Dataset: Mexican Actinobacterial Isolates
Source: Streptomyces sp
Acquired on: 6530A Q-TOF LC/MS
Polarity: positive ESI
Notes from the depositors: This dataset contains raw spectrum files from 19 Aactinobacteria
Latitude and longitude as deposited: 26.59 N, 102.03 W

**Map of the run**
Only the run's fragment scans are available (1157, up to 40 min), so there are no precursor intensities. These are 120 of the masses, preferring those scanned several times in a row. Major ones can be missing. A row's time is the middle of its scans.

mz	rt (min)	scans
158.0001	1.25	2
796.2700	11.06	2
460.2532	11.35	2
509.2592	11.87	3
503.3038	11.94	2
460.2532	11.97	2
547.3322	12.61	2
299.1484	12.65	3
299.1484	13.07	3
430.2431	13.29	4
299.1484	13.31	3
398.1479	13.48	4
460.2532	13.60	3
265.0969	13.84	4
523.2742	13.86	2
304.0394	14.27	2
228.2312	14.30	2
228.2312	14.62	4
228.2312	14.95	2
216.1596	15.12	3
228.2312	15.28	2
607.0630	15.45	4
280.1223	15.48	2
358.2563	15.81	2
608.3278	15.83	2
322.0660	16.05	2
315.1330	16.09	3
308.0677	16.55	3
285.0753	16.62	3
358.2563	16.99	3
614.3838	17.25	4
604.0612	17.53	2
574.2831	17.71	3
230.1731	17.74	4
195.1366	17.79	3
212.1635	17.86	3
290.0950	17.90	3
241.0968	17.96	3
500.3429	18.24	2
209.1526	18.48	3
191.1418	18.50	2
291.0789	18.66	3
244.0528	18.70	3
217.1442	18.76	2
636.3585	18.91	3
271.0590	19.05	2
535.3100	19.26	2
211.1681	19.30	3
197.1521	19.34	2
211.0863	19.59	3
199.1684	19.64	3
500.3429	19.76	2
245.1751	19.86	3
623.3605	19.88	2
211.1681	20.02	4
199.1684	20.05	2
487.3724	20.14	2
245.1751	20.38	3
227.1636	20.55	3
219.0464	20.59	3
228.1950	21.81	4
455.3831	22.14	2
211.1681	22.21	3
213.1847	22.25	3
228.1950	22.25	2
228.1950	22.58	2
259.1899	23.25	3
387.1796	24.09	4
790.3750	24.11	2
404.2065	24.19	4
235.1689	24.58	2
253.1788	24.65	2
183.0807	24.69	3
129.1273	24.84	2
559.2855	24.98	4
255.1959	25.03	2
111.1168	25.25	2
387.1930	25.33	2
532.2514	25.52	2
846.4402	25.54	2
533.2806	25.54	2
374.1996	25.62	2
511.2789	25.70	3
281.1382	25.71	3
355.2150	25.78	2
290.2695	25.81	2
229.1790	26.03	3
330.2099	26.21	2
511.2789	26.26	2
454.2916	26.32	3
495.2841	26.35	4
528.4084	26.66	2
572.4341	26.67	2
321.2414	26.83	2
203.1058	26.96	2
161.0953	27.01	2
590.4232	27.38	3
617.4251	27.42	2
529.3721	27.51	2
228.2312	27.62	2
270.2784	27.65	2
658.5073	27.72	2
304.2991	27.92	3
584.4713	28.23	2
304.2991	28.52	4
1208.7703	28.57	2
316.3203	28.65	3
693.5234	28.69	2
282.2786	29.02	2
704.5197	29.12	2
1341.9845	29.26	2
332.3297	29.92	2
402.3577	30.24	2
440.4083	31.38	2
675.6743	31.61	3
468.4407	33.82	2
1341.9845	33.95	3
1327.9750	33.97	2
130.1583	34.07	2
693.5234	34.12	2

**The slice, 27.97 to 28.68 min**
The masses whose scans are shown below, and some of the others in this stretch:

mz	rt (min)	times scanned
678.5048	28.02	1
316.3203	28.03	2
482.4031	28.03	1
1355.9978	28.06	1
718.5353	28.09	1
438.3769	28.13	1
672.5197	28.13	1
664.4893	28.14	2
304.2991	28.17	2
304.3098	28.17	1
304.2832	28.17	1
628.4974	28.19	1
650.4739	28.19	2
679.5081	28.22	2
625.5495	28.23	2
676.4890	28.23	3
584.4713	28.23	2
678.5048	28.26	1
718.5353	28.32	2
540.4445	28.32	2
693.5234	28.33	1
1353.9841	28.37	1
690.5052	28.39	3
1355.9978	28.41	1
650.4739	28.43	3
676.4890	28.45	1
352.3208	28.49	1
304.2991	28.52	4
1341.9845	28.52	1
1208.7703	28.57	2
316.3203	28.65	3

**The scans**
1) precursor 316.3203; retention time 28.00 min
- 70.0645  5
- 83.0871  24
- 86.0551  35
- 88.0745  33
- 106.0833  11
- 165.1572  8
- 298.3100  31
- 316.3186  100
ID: C19H42NO2+; most likely C19H41NO2 as [M+H]+. No structure assigned. This scan alone may not settle the call.
Peak assignments: 316.3186 = C19H42NO2+ (precursor); 298.3100 = C19H40NO+ loss of H2O; 88.0745 = C4H10NO+; 83.0871 = C6H11+; 70.0645 = C4H8N+
Candidates for C19H41NO2 [M+H]+, with the chance of each: 2-[2-hydroxyethyl(pentadecyl)amino]ethanol, CCCCCCCCCCCCCCCN(CCO)CCO (0.22); other (0.78)

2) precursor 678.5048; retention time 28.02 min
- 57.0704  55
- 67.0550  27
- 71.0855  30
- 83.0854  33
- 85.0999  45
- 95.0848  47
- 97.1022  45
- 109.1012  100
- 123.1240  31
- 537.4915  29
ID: Ion formula C36H73NO8P+; adduct and structure open.
Peak assignments: 537.4915 = C34H65O4+; 109.1012 = C8H13+; 97.1022 = C7H13+; 95.0848 = C7H11+; 85.0999 = C6H13+; 83.0854 = C6H11+; 71.0855 = C5H11+; 67.0550 = C5H7+; 57.0704 = C4H9+

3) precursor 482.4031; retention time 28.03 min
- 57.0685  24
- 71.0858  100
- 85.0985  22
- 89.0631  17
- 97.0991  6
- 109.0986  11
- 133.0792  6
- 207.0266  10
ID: C25H56NO7+; most likely C25H52O7 as [M+NH4]+. No structure assigned. This scan alone may not settle the call.
Peak assignments: 97.0991 = C7H13+; 71.0858 = C5H11+; 57.0685 = C4H9+
Candidates for C25H52O7 [M+NH4]+, with the chance of each: CCCCCCCCCCCCCOCCOCCOCCOCCOCCOCCO (0.43); other (0.57)

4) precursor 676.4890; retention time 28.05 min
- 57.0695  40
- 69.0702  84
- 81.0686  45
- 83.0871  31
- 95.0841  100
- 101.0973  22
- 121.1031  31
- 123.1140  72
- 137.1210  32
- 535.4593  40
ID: Tentative composition C36H71NO8P+.
Peak assignments: 101.0973 = C6H13O+; 95.0841 = C7H11+; 83.0871 = C6H11+; 81.0686 = C6H9+; 69.0702 = C5H9+; 57.0695 = C4H9+

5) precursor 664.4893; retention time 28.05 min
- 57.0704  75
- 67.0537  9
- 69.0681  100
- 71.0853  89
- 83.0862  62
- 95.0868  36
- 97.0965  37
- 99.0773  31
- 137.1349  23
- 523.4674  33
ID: Lipid: PE 30:0 (C35H70NO8P, [M+H]+).
Peak assignments: 523.4674 = C33H63O4+; 95.0868 = C7H11+; 83.0862 = C6H11+; 71.0853 = C5H11+; 69.0681 = C5H9+; 67.0537 = C5H7+; 57.0704 = C4H9+

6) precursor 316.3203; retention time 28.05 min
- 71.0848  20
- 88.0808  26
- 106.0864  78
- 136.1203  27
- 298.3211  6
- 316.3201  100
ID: C19H42NO2+; most likely C19H41NO2 as [M+H]+. No structure assigned. This scan alone may not settle the call.
Peak assignments: 316.3201 = C19H42NO2+ (precursor); 106.0864 = C4H12NO2+; 71.0848 = C5H11+
Candidates, with the chance of each: 2-[2-hydroxyethyl(pentadecyl)amino]ethanol, CCCCCCCCCCCCCCCN(CCO)CCO as [M+H]+ (0.19); FA 19:0, CCCCCCCCCCCCCCCCCCC(=O)O as [M+NH4]+ (0.04); Methyl stearate, CCCCCCCCCCCCCCCCCC(=O)OC as [M+NH4]+ (0.04); other (0.73)

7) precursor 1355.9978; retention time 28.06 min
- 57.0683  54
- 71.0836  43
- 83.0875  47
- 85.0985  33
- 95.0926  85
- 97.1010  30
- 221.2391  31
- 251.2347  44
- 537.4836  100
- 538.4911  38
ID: Ion formula C72H145N2O16P2+; adduct and structure open. Another ion of the same compound would help confirm this. Much of the strong signal is not assigned to this ion.

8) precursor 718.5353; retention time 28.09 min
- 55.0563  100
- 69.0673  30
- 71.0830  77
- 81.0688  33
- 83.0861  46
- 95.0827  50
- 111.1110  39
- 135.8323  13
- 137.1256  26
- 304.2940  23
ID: Tentative composition C39H77NO8P+. Much of the strong signal is not assigned to this ion.

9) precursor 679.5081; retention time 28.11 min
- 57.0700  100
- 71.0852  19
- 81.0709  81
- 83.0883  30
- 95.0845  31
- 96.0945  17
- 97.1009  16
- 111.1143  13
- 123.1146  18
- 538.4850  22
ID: Likely the lipid PE 31:0 (C36H72NO8P, [M+H]+). The selected precursor is its M+1 isotope peak.

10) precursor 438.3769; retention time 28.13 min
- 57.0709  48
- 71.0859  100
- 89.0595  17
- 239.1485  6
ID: Tentative composition C23H52NO6+.
Peak assignments: 239.1485 = C10H23O6+; 71.0859 = C5H11+; 57.0709 = C4H9+
Candidates for C23H48O6 [M+NH4]+, with the chance of each: CC(C)CC(C)CCCC(C)CCOCCOCCOCCOCCOCCO (0.08); 2-[2-[2-[2-(2-tridecoxyethoxy)ethoxy]ethoxy]ethoxy]ethanol, CCCCCCCCCCCCCOCCOCCOCCOCCOCCO (0.05); other (0.87)

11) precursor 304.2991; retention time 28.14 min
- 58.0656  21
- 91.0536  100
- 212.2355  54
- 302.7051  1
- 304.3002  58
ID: Benzododecinium, CCCCCCCCCCCC[N+](C)(C)Cc1ccccc1 or a close isomer (C21H38N, [M]+). Likely class: Benzene and substituted derivatives.
Peak assignments: 304.3002 = C21H38N+ (precursor); 212.2355 = C14H30N+ loss of C7H8; 91.0536 = C7H7+; 58.0656 = C3H8N+

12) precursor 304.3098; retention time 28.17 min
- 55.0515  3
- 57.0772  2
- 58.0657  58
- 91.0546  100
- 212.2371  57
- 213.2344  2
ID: Low-mass fragments fit 91.0546 C7H7+, 58.0657 C3H8N+. Possible markers: 91.0546 (benzyl or tropylium). No formula scored well. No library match.

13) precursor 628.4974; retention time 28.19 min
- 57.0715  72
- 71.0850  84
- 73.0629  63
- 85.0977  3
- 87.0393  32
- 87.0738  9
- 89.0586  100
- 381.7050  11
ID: [M+NH4]+ of C32H66O10; a weak lead is CCCCCCCCCCCCCCOCCOCCOCCOCCOCCOCCOCCOCCOCCO or something close to it.
Peak assignments: 89.0586 = C4H9O2+; 73.0629 = C4H9O+; 71.0850 = C5H11+; 57.0715 = C4H9+

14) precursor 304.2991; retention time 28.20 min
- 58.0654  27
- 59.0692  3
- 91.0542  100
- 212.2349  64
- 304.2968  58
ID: Benzododecinium, CCCCCCCCCCCC[N+](C)(C)Cc1ccccc1 or a close isomer (C21H38N, [M]+). Likely class: Benzene and substituted derivatives.
Peak assignments: 304.2968 = C21H38N+ (precursor); 212.2349 = C14H30N+ loss of C7H8; 91.0542 = C7H7+; 58.0654 = C3H8N+

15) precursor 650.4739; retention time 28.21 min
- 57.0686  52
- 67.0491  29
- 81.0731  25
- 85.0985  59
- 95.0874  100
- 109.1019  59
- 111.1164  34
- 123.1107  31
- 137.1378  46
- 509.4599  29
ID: Ion formula C34H69NO8P+; adduct and structure open. This scan alone may not settle the call. Much of the strong signal is not assigned to this ion.

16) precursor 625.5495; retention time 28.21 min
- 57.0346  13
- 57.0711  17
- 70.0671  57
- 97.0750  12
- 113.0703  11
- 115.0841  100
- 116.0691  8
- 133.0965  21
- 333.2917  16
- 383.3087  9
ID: Tentative composition C37H73N2O5+. This scan alone may not settle the call.

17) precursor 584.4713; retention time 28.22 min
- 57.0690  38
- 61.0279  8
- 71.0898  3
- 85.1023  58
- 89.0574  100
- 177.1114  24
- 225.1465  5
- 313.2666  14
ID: Ion formula C30H66NO9+; adduct and structure open.
Peak assignments: 225.1465 = C13H21O3+; 177.1114 = C8H17O4+; 85.1023 = C6H13+; 61.0279 = C2H5O2+; 57.0690 = C4H9+

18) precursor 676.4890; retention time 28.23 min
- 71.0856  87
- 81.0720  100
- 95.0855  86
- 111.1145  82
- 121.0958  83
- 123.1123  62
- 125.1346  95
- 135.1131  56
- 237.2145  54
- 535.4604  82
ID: Ion formula C36H71NO8P+; adduct and structure open. Much of the strong signal is not assigned to this ion.

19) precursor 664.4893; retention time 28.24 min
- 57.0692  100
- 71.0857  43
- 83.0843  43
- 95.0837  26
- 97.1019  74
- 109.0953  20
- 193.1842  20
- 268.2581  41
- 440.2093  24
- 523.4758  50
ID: Fragments are those of a phosphatidylethanolamine. Mass fits PE 30:0, C35H70NO8P, as [M+H]+.
Peak assignments: 523.4758 = C33H63O4+; 97.1019 = C7H13+; 95.0837 = C7H11+; 83.0843 = C6H11+; 71.0857 = C5H11+; 57.0692 = C4H9+

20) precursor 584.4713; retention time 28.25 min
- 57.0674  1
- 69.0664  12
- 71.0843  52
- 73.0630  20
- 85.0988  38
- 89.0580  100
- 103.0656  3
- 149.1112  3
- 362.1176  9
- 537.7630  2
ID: [M+NH4]+ of C30H62O9; a weak lead is CCCCCCCCCCCCCCOCCOCCOCCOCCOCCOCCOCCOCCO or something close to it. Likely class: Organooxygen compounds.
Peak assignments: 89.0580 = C4H9O2+; 73.0630 = C4H9O+; 71.0843 = C5H11+

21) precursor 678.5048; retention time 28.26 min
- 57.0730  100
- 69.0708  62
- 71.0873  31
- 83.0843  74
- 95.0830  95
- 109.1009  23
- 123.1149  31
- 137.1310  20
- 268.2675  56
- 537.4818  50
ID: Fragments are those of a phosphatidylethanolamine. Mass fits PE 31:0, C36H72NO8P, as [M+H]+.
Peak assignments: 137.1310 = C10H17+; 123.1149 = C9H15+; 109.1009 = C8H13+; 83.0843 = C6H11+; 71.0873 = C5H11+; 69.0708 = C5H9+

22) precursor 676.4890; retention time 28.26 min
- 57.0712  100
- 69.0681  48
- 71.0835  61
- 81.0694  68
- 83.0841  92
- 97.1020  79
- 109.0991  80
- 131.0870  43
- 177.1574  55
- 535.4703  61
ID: Lipid: PE 31:1 (C36H70NO8P, [M+H]+). Only the total of carbons and double bonds is known.
Peak assignments: 535.4703 = C34H63O4+; 131.0870 = C10H11+; 109.0991 = C8H13+; 97.1020 = C7H13+; 83.0841 = C6H11+; 81.0694 = C6H9+; 71.0835 = C5H11+; 69.0681 = C5H9+; 57.0712 = C4H9+

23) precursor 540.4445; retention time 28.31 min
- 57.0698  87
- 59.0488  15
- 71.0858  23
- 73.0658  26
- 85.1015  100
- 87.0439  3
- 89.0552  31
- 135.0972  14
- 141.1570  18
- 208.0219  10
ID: C28H62NO8+; most likely C28H58O8 as [M+NH4]+. No structure assigned.
Peak assignments: 85.1015 = C6H13+; 73.0658 = C4H9O+; 71.0858 = C5H11+; 59.0488 = C3H7O+; 57.0698 = C4H9+
Candidates for C28H58O8 [M+NH4]+, with the chance of each: CCCCCCCCCCCCCCOCCOCCOCCOCCOCCOCCOCCO (0.13); CCCCCCCCCCOCC(C)OCC(C)OCC(C)OCC(C)OCCOCCOCCO (in silico) (0.10); CCCCCCCCCCCCOCC(C)OCC(C)OCCOCCOCCOCCOCCO (0.07); other (0.70)

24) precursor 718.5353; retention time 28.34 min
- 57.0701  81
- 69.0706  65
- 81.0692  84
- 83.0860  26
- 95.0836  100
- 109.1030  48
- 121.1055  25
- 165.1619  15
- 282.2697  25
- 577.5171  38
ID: Level 3: PE 34:1 | C39H76NO8P | [M+H]+. Sum composition; the individual chains are not resolved.
Peak assignments: 577.5171 = C37H69O4+; 165.1619 = C12H21+; 95.0836 = C7H11+; 83.0860 = C6H11+; 81.0692 = C6H9+; 69.0706 = C5H9+; 57.0701 = C4H9+

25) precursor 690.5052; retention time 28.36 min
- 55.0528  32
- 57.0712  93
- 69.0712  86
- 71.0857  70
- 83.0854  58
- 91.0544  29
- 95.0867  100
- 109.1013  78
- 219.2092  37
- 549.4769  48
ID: Ion formula C37H73NO8P+; adduct and structure open. Likely class: Glycerophospholipids.
Peak assignments: 219.2092 = C16H27+; 109.1013 = C8H13+; 95.0867 = C7H11+; 91.0544 = C7H7+; 83.0854 = C6H11+; 71.0857 = C5H11+; 69.0712 = C5H9+; 57.0712 = C4H9+; 55.0528 = C4H7+

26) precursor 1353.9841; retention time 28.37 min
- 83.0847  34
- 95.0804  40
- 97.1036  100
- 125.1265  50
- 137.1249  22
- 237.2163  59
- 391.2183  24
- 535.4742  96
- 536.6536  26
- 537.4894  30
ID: Low-mass fragments fit 83.0847 C6H11+. No formula scored well. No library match.

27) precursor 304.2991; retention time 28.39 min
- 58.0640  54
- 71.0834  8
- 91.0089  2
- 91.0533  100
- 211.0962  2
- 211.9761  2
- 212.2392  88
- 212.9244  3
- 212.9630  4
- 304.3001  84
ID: Benzododecinium, CCCCCCCCCCCC[N+](C)(C)Cc1ccccc1 or a close isomer (C21H38N, [M]+).
Peak assignments: 304.3001 = C21H38N+ (precursor); 212.2392 = C14H30N+ loss of C7H8; 91.0533 = C7H7+; 58.0640 = C3H8N+

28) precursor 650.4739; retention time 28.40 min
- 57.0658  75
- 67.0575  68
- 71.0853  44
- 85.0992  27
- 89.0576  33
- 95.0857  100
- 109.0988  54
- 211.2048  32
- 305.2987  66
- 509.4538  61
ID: Level 3: PE 29:0 | C34H68NO8P | [M+H]+.
Peak assignments: 509.4538 = C32H61O4+; 211.2048 = C14H27O+; 95.0857 = C7H11+; 85.0992 = C6H13+; 71.0853 = C5H11+

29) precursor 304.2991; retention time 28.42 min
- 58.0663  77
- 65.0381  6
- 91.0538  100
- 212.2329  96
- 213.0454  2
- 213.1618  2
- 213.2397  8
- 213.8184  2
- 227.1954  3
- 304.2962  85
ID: Benzododecinium, CCCCCCCCCCCC[N+](C)(C)Cc1ccccc1 or a close isomer (C21H38N, [M]+).
Peak assignments: 304.2962 = C21H38N+ (precursor); 91.0538 = C7H7+; 65.0381 = C5H5+; 58.0663 = C3H8N+

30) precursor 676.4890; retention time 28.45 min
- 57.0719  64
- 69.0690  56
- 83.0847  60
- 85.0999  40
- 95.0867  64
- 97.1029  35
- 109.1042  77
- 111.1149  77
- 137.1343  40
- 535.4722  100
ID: phosphatidylethanolamine; PE 31:1; C36H70NO8P; [M+H]+.
Peak assignments: 535.4722 = C34H63O4+; 111.1149 = C8H15+; 97.1029 = C7H13+; 95.0867 = C7H11+; 85.0999 = C6H13+; 83.0847 = C6H11+; 69.0690 = C5H9+

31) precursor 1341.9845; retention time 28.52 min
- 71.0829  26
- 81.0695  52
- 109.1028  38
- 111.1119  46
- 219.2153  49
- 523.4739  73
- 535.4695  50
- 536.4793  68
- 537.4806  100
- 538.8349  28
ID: Low-mass fragments fit 109.1028 C8H13+. No formula scored well. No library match.

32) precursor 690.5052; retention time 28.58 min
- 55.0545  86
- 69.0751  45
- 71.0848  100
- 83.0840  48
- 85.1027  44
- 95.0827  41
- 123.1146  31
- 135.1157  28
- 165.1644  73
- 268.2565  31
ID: Tentative composition C37H73NO8P+. Likely class: Glycerophospholipids.
Peak assignments: 165.1644 = C12H21+; 135.1157 = C10H15+; 85.1027 = C6H13+; 83.0840 = C6H11+; 71.0848 = C5H11+; 55.0545 = C4H7+

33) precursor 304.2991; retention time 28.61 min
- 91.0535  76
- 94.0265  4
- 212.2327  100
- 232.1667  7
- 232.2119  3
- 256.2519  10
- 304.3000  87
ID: Tentative composition C21H38N+.

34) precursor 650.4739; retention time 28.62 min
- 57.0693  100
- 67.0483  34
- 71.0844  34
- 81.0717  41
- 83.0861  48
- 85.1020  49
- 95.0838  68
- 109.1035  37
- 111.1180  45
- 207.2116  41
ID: Ion formula C34H69NO8P+; adduct and structure open.
Peak assignments: 207.2116 = C15H27+; 111.1180 = C8H15+; 95.0838 = C7H11+; 85.1020 = C6H13+; 83.0861 = C6H11+; 71.0844 = C5H11+; 57.0693 = C4H9+

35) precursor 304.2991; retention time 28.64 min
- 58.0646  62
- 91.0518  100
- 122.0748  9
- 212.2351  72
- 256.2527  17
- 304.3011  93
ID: Tentative composition C21H38N+. This scan alone may not settle the call.
Peak assignments: 304.3011 = C21H38N+ (precursor); 212.2351 = C14H30N+ loss of C7H8; 58.0646 = C3H8N+

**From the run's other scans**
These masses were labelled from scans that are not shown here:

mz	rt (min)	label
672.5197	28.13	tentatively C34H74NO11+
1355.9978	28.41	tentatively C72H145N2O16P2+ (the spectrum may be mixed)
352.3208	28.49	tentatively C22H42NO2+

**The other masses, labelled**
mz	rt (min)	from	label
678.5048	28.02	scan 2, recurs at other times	C36H73NO8P+ (perhaps background, or a peak's tail)
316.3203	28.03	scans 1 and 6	probably C19H41NO2 [M+H]+
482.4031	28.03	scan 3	probably C25H52O7 [M+NH4]+
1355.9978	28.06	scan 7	probably C72H145N2O16P2+ (the spectrum may be mixed)
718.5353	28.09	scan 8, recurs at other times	tentatively C39H77NO8P+ (the spectrum may be mixed) (perhaps background, or a peak's tail)
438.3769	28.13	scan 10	tentatively C23H52NO6+
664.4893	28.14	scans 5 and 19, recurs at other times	PE 30:0, C35H70NO8P [M+H]+ (perhaps background, or a peak's tail)
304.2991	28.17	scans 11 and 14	Benzododecinium or an isomer, C21H38N [M]+, usually a lab contaminant
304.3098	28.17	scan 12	unlabelled
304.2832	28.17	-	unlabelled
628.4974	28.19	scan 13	tentatively CCCCCCCCCCCCCCOCCOCCOCCOCCOCCOCCOCCOCCOCCO or an isomer, C32H66O10 [M+NH4]+, usually a lab contaminant
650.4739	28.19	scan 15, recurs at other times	probably C34H69NO8P+ (the spectrum may be mixed) (perhaps background, or a peak's tail)
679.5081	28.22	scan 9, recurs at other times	perhaps an isotope peak of C36H73NO8P+ (perhaps background, or a peak's tail)
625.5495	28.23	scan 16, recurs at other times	tentatively C37H73N2O5+ (perhaps background, or a peak's tail)
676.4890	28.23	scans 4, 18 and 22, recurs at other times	PE 31:1, C36H70NO8P [M+H]+ (perhaps background, or a peak's tail)
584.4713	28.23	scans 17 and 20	tentatively CCCCCCCCCCCCCCOCCOCCOCCOCCOCCOCCOCCOCCO or an isomer, C30H62O9 [M+NH4]+, usually a lab contaminant
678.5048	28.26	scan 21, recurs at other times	PE 31:0, C36H72NO8P [M+H]+ (perhaps background, or a peak's tail)
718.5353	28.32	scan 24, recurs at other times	PE 34:1, C39H76NO8P [M+H]+ (perhaps background, or a peak's tail)
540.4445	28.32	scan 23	probably C28H58O8 [M+NH4]+
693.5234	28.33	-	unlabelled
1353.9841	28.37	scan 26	unlabelled
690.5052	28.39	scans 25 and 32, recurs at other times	C37H73NO8P+ (perhaps background, or a peak's tail)
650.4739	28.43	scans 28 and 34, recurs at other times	PE 29:0, C34H68NO8P [M+H]+ (perhaps background, or a peak's tail)
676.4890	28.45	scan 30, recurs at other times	PE 31:1, C36H70NO8P [M+H]+ (perhaps background, or a peak's tail)
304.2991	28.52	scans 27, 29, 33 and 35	Benzododecinium or an isomer, C21H38N [M]+, usually a lab contaminant
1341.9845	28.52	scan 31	unlabelled
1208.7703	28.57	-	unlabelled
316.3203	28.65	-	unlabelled